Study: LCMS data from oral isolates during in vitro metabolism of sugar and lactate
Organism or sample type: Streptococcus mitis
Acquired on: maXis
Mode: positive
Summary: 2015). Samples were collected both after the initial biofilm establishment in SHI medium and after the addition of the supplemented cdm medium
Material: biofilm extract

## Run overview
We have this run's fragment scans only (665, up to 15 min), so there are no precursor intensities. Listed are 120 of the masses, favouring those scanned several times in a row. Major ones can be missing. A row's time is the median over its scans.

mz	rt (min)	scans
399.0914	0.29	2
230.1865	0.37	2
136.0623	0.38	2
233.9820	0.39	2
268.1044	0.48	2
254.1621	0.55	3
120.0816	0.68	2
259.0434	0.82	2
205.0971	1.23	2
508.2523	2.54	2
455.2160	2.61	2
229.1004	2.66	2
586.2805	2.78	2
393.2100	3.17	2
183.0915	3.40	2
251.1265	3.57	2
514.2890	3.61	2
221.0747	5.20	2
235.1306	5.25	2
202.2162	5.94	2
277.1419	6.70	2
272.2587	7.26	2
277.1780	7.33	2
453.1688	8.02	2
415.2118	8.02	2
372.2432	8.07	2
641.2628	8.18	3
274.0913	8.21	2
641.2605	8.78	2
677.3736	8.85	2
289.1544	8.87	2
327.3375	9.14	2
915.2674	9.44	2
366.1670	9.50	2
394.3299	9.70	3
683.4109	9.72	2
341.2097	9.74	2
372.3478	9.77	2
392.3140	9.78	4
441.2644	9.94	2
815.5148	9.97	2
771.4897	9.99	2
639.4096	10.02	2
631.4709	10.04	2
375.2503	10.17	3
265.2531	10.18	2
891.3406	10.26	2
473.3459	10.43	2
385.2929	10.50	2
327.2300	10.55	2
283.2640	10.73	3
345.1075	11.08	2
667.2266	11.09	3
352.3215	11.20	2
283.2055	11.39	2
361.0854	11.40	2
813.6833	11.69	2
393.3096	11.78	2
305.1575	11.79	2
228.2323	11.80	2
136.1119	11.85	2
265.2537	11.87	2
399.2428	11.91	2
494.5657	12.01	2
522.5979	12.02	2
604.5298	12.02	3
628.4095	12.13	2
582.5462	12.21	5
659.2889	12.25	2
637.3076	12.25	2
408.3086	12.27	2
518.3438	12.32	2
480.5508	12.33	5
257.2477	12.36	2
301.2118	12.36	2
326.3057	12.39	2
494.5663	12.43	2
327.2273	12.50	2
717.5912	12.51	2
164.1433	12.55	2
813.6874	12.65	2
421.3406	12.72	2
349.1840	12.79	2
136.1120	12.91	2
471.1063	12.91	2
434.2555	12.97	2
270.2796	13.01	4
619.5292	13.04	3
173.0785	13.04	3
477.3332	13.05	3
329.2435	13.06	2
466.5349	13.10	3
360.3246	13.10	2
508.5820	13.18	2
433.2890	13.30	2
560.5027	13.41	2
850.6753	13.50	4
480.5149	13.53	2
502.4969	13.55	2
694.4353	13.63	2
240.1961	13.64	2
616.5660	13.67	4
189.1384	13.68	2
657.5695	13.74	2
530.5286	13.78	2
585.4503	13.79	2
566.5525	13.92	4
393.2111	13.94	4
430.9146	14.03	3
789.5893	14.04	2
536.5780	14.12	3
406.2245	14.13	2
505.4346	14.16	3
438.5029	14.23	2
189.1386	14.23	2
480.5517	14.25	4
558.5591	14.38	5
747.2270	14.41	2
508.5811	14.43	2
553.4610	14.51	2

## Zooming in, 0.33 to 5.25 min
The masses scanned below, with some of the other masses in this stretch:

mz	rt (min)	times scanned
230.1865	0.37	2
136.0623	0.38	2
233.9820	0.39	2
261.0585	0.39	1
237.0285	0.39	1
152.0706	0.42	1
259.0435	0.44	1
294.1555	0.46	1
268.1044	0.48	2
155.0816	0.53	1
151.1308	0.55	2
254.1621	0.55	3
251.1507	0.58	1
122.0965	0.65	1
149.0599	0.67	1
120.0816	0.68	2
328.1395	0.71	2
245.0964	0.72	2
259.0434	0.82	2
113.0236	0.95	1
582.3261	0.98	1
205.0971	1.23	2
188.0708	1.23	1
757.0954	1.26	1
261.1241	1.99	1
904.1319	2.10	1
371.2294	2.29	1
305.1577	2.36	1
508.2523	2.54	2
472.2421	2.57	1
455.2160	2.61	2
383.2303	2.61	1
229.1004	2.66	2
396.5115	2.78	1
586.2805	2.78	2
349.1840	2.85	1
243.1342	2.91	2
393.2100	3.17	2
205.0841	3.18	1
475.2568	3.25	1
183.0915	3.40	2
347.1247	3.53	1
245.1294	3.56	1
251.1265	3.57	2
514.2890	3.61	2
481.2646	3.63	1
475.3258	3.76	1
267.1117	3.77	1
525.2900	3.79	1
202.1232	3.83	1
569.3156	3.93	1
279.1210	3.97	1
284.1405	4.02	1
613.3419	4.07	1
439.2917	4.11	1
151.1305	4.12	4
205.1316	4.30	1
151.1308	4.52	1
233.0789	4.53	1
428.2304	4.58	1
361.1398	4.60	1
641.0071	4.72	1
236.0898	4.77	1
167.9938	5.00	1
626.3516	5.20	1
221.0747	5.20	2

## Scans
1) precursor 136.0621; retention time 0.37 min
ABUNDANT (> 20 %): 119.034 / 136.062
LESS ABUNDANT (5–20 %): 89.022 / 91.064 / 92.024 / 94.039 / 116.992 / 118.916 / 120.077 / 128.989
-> Composition C5H6N5+; not identified further.

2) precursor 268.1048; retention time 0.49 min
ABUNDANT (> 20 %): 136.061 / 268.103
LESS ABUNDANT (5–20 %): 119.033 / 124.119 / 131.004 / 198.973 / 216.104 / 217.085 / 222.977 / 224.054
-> Composition C10H14N5O4+; not identified further. A better scan would help confirm this. Some main peaks are unassigned, so the spectrum may be mixed.

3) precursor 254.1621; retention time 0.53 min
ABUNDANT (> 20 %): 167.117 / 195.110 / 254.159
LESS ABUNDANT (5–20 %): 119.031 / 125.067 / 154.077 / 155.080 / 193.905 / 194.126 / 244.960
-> Composition C11H20N5O2+; not identified further. A better scan would help confirm this.

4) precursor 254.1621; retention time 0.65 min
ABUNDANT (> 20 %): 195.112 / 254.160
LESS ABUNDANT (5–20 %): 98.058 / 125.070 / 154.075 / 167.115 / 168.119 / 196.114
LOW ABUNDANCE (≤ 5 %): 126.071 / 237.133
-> Tentatively Verpacamide A, NC(N)=NCCCC1NC(=O)C2CCCN2C1=O or a related isomer (C11H19N5O2, [M+H]+). Confidence 0.64. Class: Carboxylic acids and derivatives.
Peaks:
- 125.070: C6H9N2O+
- 195.112: C10H15N2O2+ loss of CH5N3
- 237.133: C11H17N4O2+ loss of NH3
- 254.160: C11H20N5O2+ precursor

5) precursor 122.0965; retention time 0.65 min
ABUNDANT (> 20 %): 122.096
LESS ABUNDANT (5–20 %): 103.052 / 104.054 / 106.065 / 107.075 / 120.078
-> Composition C8H12N+; not identified further. A better scan would help confirm this.

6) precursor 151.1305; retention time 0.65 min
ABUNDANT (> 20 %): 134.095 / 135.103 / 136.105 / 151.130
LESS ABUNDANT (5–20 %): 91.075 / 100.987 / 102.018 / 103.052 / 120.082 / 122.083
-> Small ions: 91.075 C4H11O2+.

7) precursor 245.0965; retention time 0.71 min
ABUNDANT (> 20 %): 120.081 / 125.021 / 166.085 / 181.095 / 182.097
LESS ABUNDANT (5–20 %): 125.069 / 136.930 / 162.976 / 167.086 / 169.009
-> C10H17N2O3S+; most likely C10H16N2O3S as [M+H]+. No structure assigned. A better scan would help confirm this. Confidence 0.83.
Candidates for C10H16N2O3S [M+H]+, with the chance of each:
- Cyclo(L-Pro-OMet), C[S+]([O-])CCC1NC(=O)C2CCCN2C1=O: 17%
- CS(=O)CCN1CC(=O)N2CCCC2C1=O: 3%
- something else: 80%
Peaks:
- 120.081: C8H10N+
- 125.069: C6H9N2O+
- 166.085: C9H12NO2+ loss of CH5NOS
- 181.095: C9H13N2O2+ loss of CH4OS

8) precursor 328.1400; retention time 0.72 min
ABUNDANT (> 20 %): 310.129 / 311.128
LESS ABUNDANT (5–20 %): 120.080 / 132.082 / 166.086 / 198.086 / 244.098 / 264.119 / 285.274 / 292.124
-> Tentative composition C15H22NO7+. Confidence 0.60.
Peaks:
- 120.080: C8H10N+
- 166.086: C9H12NO2+
- 244.098: C14H14NO3+
- 310.129: C15H20NO6+ loss of H2O

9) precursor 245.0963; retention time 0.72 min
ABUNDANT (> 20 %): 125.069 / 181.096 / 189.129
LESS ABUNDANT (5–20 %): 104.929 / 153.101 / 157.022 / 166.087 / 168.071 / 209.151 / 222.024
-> C10H17N2O3S+; most likely C10H16N2O3S as [M+H]+. No structure assigned. A better scan would help confirm this. Confidence 0.83.
Candidates for C10H16N2O3S [M+H]+, with the chance of each:
- Cyclo(L-Pro-OMet), C[S+]([O-])CCC1NC(=O)C2CCCN2C1=O: 17%
- CS(=O)CCN1CC(=O)N2CCCC2C1=O: 3%
- something else: 80%
Peaks:
- 125.069: C6H9N2O+
- 153.101: C8H13N2O+ loss of C2H4O2S
- 181.096: C9H13N2O2+ loss of CH4OS

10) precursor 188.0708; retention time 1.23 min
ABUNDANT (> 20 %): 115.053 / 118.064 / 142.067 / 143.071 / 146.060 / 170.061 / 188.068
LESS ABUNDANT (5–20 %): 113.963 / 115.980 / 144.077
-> Composition C11H10NO2+; not identified further.

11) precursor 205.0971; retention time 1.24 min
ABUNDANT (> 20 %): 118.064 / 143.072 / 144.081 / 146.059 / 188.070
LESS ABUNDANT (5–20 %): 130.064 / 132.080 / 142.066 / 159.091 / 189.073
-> [M+H]+ of C11H12N2O2. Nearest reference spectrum Tryptophan, NC(Cc1c[nH]c2ccccc12)C(=O)O; the fit is partial, so an isomer is as likely. (Organoheterocyclic compounds > Indoles and derivatives).
Peaks:
- 118.064: C8H8N+ loss of C3H5NO2
- 130.064: C9H8N+ loss of C2H5NO2
- 132.080: C9H10N+ loss of C2H3NO2
- 142.066: C10H8N+ loss of CH5NO2
- 144.081: C10H10N+ loss of CH3NO2
- 146.059: C9H8NO+ loss of C2H5NO
- 159.091: C10H11N2+ loss of CH2O2
- 188.070: C11H10NO2+ loss of NH3

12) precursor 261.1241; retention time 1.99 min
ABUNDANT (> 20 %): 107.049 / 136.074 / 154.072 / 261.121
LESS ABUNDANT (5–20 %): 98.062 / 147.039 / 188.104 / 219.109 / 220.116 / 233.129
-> Tentatively cyclo(tyrosyl-prolyl), O=C1NC(Cc2ccc(O)cc2)C(=O)N2CCCC12 or a related isomer (C14H16N2O3, [M+H]+).

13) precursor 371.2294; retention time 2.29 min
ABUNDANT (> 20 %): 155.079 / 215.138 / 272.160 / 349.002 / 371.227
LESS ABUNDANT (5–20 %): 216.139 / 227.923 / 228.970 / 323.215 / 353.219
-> C17H31N4O5+; most likely C17H30N4O5 as [M+H]+. No structure assigned. Confidence 0.91. Class: Polypeptides. A better scan would help confirm this.
Candidates for C17H30N4O5 [M+H]+, with the chance of each:
- CC(C)C(N)C(=O)NCC(=O)N1CCCC1C(=O)NC(C(=O)O)C(C)C (in silico): 20%
- something else: 80%
Peaks:
- 155.079: C7H11N2O2+
- 215.138: C10H19N2O3+
- 272.160: C12H22N3O4+ loss of C5H9NO
- 353.219: C17H29N4O4+ loss of H2O
- 371.227: C17H31N4O5+ precursor

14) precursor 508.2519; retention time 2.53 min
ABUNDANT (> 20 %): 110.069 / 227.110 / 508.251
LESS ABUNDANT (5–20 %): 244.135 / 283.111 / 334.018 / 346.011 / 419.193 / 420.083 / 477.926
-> C22H34N7O7+; most likely C22H33N7O7 as [M+H]+. No structure assigned. Confidence 0.84. Class: Polypeptides. A better scan would help confirm this.
Candidates for C22H33N7O7 [M+H]+, with the chance of each:
- CC(C)CC(NC(=O)CNC(=O)C1CCC(=O)N1)C(=O)NC(Cc1cnc[nH]1)C(=O)NC(C)C(=O)O (in silico): 6%
- CCC(C)C(NC(=O)CNC(=O)C1CCC(=O)N1)C(=O)NC(Cc1cnc[nH]1)C(=O)NC(C)C(=O)O (in silico): 4%
- something else: 90%
Peaks:
- 419.193: C20H27N4O6+ loss of C2H7N3O
- 508.251: C22H34N7O7+ precursor

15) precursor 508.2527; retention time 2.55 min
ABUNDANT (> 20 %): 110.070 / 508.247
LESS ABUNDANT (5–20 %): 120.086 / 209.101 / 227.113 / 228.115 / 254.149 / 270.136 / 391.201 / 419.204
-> C22H34N7O7+; most likely C22H33N7O7 as [M+H]+. No structure assigned. Confidence 0.84. Class: Polypeptides. A better scan would help confirm this.
Candidates for C22H33N7O7 [M+H]+, with the chance of each:
- CC(C)CC(NC(=O)CNC(=O)C1CCC(=O)N1)C(=O)NC(Cc1cnc[nH]1)C(=O)NC(C)C(=O)O (in silico): 6%
- CCC(C)C(NC(=O)CNC(=O)C1CCC(=O)N1)C(=O)NC(Cc1cnc[nH]1)C(=O)NC(C)C(=O)O (in silico): 4%
- something else: 90%
Peaks:
- 110.070: C5H8N3+
- 254.149: C12H20N3O3+
- 270.136: C14H16N5O+
- 391.201: C19H27N4O5+
- 419.204: C19H27N6O5+ loss of C3H7NO2
- 508.247: C22H34N7O7+ precursor

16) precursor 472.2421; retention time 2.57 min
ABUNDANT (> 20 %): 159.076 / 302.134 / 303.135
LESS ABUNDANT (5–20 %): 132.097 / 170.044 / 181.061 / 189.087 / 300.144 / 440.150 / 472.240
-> Tentative composition C20H34N5O8+. This ion alone may not settle the call. Confidence 0.67.
Peaks:
- 159.076: C6H11N2O3+
- 181.061: C8H9N2O3+
- 189.087: C7H13N2O4+
- 300.144: C14H22NO6+
- 302.134: C12H20N3O6+
- 472.240: C20H34N5O8+ precursor

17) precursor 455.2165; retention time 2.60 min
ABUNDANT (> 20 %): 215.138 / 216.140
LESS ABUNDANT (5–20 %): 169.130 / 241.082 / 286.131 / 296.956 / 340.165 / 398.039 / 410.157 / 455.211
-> C20H31N4O8+; most likely C20H30N4O8 as [M+H]+. No structure assigned. Confidence 0.89. Class: Polypeptides. A better scan would help confirm this.
Candidates for C20H30N4O8 [M+H]+, with the chance of each:
- CC(C)C(NC(=O)C1CCCN1C(=O)C(CCC(=O)O)NC(=O)C1CCC(=O)N1)C(=O)O (in silico): 18%
- something else: 82%
Peaks:
- 215.138: C10H19N2O3+
- 241.082: C10H13N2O5+
- 340.165: C19H22N3O3+
- 410.157: C18H24N3O8+ loss of C2H7N
- 455.211: C20H31N4O8+ precursor

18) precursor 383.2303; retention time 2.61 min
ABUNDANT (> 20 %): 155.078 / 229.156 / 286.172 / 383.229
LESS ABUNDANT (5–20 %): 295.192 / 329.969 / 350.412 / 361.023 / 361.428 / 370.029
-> Tentative composition C18H31N4O5+. A better scan would help confirm this. Some main peaks are unassigned, so the spectrum may be mixed.

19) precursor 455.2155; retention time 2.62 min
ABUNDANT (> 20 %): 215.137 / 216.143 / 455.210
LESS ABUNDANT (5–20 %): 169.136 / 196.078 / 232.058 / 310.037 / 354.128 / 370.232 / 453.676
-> C20H31N4O8+; most likely C20H30N4O8 as [M+H]+. No structure assigned. Confidence 0.91. Class: Polypeptides. A better scan would help confirm this.
Candidates for C20H30N4O8 [M+H]+, with the chance of each:
- CC(C)C(NC(=O)C1CCCN1C(=O)C(CCC(=O)O)NC(=O)C1CCC(=O)N1)C(=O)O (in silico): 20%
- something else: 80%
Peaks:
- 215.137: C10H19N2O3+
- 354.128: C15H20N3O7+
- 455.210: C20H31N4O8+ precursor

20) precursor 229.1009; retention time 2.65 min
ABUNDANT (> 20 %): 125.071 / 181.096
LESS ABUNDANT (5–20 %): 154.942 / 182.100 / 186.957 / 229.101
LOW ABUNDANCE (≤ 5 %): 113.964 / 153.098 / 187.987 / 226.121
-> C10H17N2O2S+; most likely C10H16N2O2S as [M+H]+. No structure assigned. A better scan would help confirm this. Confidence 0.92.
Candidates for C10H16N2O2S [M+H]+, with the chance of each:
- cyclo(methionylpropyl), CSCCC1NC(=O)C2CCCN2C1=O: 31%
- something else: 69%
Peaks:
- 125.071: C6H9N2O+
- 181.096: C9H13N2O2+ loss of CH4S
- 229.101: C10H17N2O2S+ precursor

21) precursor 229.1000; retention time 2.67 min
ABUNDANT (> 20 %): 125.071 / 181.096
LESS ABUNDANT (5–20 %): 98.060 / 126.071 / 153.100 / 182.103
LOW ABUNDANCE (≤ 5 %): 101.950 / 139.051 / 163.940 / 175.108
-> Tentatively cyclo(methionylpropyl), CSCCC1NC(=O)C2CCCN2C1=O or a related isomer (C10H16N2O2S, [M+H]+). Confidence 0.56.
Peaks:
- 98.060: C5H8NO+
- 125.071: C6H9N2O+
- 139.051: C6H7N2O2+ loss of C4H10S
- 153.100: C8H13N2O+ loss of C2H4OS
- 181.096: C9H13N2O2+ loss of CH4S

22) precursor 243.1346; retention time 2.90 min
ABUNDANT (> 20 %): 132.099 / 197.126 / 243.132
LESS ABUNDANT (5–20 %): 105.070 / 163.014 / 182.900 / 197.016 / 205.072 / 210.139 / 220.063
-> C11H19N2O4+; most likely C11H18N2O4 as [M+H]+. No structure assigned. Confidence 0.84. Class: Carboxylic acids and derivatives.
Candidates for C11H18N2O4 [M+H]+, with the chance of each:
- Pyroglutamylleucine, CC(C)CC(NC(=O)C1CCC(=O)N1)C(=O)O: 19%
- PyroglutamylIsoleucine, CCC(C)C(NC(=O)C1CCC(=O)N1)C(=O)O: 6%
- something else: 75%
Peaks:
- 105.070: C8H9+
- 197.126: C10H17N2O2+ loss of CH2O2
- 243.132: C11H19N2O4+ precursor

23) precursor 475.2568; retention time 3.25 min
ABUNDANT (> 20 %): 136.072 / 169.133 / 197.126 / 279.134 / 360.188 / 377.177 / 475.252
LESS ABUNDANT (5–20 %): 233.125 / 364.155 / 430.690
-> C24H35N4O6+; most likely C24H34N4O6 as [M+H]+. No structure assigned. Confidence 0.86. Class: Polypeptides. A better scan would help confirm this.
Candidates for C24H34N4O6 [M+H]+, with the chance of each:
- CC(C)C(N)C(=O)N1CCCC1C(=O)NC(Cc1ccc(O)cc1)C(=O)N1CCCC1C(=O)O (in silico): 15%
- something else: 85%
Peaks:
- 136.072: C3H10N3O3+
- 169.133: C9H17N2O+
- 279.134: C14H19N2O4+
- 360.188: C19H26N3O4+
- 364.155: C22H22NO4+
- 377.177: C18H25N4O5+ loss of C6H10O
- 475.252: C24H35N4O6+ precursor

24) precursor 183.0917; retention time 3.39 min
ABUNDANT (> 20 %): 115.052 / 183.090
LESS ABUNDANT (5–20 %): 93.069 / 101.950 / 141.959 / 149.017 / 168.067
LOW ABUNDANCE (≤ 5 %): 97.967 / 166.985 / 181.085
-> Tentative composition C12H11N2+.

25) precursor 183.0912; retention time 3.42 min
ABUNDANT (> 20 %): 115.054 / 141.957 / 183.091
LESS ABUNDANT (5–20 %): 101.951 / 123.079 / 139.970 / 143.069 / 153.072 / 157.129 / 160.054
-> Composition C12H11N2+; not identified further. A better scan would help confirm this.

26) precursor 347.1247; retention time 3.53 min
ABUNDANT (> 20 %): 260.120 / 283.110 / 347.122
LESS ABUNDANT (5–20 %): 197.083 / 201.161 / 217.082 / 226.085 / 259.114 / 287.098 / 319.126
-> Tentative composition C17H19N2O6+. This spectrum alone may not be enough to confirm it.

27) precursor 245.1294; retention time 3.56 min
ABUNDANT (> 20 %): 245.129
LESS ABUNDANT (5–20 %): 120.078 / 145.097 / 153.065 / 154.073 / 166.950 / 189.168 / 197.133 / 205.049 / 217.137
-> Tentatively cyclo(L-Phe-D-Pro), O=C1NC(Cc2ccccc2)C(=O)N2CCCC12 or a related isomer (C14H16N2O2, [M+H]+).

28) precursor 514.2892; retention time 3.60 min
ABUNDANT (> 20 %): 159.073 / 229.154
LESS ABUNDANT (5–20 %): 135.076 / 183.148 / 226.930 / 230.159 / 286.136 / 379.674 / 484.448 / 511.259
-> Unassigned.

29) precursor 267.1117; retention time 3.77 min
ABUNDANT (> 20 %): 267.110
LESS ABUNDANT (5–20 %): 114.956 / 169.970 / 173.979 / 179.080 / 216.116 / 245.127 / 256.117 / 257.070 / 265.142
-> Composition C14H16N2NaO2+; not identified further. This ion alone may not settle the call.

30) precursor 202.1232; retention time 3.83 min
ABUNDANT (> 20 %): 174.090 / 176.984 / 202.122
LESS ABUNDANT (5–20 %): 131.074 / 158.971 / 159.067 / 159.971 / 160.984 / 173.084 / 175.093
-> Tentative composition C13H16NO+. Confidence 0.60.
Candidates for C13H15NO [M+H]+, with the chance of each:
- 6-ethoxy-2,4-dimethylquinoline, CCOc1ccc2nc(C)cc(C)c2c1: 14%
- something else: 86%
Peaks:
- 174.090: C11H12NO+ loss of C2H4
- 202.122: C13H16NO+ precursor

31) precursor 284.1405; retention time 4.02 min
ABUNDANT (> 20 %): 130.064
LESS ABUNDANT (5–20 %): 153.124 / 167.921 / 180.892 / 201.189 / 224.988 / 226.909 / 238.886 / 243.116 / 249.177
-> Tentative composition C16H18N3O2+. Some main peaks are unassigned, so the spectrum may be mixed.

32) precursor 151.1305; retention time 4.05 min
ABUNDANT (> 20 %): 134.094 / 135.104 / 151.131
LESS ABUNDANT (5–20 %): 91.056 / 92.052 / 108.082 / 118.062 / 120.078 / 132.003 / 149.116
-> Small ions: 149.116 C7H17O3+.

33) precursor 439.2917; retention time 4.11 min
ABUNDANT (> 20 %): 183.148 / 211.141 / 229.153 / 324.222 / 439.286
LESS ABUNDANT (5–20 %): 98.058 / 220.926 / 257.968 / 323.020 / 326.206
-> Composition C22H39N4O5+; not identified further. A better scan would help confirm this.

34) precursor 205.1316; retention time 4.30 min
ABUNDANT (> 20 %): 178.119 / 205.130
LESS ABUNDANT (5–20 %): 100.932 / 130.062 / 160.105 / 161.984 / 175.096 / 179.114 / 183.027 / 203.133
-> Composition C10H18N2NaO+; not identified further. A better scan would help confirm this.

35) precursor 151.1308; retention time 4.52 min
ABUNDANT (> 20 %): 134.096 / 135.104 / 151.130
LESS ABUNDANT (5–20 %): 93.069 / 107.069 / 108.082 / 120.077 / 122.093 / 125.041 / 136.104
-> Small ions: 107.069 C4H11O3+.

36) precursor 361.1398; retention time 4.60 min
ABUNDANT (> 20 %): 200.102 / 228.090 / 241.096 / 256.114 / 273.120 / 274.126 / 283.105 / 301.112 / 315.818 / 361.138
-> Tentative composition C18H21N2O6+. A better scan would help confirm this.

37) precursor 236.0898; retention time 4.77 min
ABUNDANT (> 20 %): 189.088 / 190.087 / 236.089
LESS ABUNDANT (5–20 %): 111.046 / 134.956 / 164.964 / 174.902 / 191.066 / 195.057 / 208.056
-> Mass differences fit C2H4 to 208.056, CH3NO to 191.066.

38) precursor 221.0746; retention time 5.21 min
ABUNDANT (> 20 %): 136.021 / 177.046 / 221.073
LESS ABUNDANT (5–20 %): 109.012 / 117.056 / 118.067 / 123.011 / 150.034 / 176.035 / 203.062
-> [M+H]+ of C11H12N2OS; best candidate, uncertain: 2-(4-Morpholinyl)benzothiazole, c1ccc2sc(N3CCOCC3)nc2c1. A better scan would help confirm this. Confidence 0.59.
Candidates for C11H12N2OS [M+H]+, with the chance of each:
- 2-(4-Morpholinyl)benzothiazole, c1ccc2sc(N3CCOCC3)nc2c1: 59%
- something else: 41%
Peaks:
- 109.012: C6H5S+
- 136.021: C7H6NS+ loss of C4H7NO
- 177.046: C9H9N2S+ loss of C2H4O
- 203.062: C11H11N2S+ loss of H2O
- 221.073: C11H13N2OS+ precursor

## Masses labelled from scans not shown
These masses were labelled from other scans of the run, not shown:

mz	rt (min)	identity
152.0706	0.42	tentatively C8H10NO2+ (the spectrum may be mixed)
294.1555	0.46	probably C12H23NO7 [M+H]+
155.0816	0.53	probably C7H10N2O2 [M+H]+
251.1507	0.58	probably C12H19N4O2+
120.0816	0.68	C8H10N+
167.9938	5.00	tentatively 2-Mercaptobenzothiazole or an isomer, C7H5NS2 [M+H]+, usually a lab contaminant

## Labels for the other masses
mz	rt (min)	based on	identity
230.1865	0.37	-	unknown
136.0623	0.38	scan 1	probably C5H6N5+
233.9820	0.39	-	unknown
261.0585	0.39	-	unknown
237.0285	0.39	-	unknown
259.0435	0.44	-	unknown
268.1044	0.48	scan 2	probably C10H14N5O4+ (the spectrum may be mixed)
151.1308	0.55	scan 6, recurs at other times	unknown (perhaps background, or a peak's tail)
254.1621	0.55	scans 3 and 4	tentatively Verpacamide A or an isomer, C11H19N5O2 [M+H]+
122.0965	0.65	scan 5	probably C8H12N+
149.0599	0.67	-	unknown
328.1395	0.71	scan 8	tentatively C15H22NO7+
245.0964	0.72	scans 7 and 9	probably C10H16N2O3S [M+H]+
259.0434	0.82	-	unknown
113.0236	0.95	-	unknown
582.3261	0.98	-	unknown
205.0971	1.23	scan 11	tentatively Tryptophan or an isomer, C11H12N2O2 [M+H]+
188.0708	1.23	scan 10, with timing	probably [M+H-NH3]+ of the molecule that gives 205.0971 (tentatively Tryptophan or an isomer)
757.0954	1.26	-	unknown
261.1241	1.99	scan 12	tentatively cyclo(tyrosyl-prolyl) or an isomer, C14H16N2O3 [M+H]+
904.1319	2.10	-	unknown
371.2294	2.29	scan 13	probably C17H30N4O5 [M+H]+
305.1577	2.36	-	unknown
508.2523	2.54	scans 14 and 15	probably C22H33N7O7 [M+H]+
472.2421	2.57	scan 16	tentatively C20H34N5O8+
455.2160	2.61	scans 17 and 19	probably C20H30N4O8 [M+H]+
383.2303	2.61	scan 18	tentatively C18H31N4O5+ (the spectrum may be mixed)
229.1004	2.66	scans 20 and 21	tentatively cyclo(methionylpropyl) or an isomer, C10H16N2O2S [M+H]+
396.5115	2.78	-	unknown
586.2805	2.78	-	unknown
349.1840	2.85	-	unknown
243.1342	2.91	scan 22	probably C11H18N2O4 [M+H]+
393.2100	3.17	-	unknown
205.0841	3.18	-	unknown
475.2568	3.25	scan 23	probably C24H34N4O6 [M+H]+
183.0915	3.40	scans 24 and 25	tentatively C12H11N2+
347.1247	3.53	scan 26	tentatively C17H19N2O6+
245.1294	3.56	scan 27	tentatively cyclo(L-Phe-D-Pro) or an isomer, C14H16N2O2 [M+H]+
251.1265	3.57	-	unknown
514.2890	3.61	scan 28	unknown
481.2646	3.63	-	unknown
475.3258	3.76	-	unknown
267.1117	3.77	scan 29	probably C14H16N2NaO2+
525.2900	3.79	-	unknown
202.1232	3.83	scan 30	tentatively C13H16NO+
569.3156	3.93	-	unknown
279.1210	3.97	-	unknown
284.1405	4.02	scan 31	tentatively C16H18N3O2+ (the spectrum may be mixed)
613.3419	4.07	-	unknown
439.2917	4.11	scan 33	probably C22H39N4O5+
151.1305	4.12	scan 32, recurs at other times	unknown (perhaps background, or a peak's tail)
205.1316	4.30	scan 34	probably C10H18N2NaO+
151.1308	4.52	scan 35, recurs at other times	unknown (perhaps background, or a peak's tail)
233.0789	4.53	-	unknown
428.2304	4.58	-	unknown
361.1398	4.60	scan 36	tentatively C18H21N2O6+
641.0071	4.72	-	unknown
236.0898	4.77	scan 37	unknown
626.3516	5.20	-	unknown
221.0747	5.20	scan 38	tentatively 2-(4-Morpholinyl)benzothiazole, C11H12N2OS [M+H]+, usually a lab contaminant

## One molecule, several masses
- At 1.23 min, 2 masses probably come from one molecule, tentatively Tryptophan or an isomer (C11H12N2O2): 205.0971 [M+H]+ and 188.0708 [M+H-NH3]+.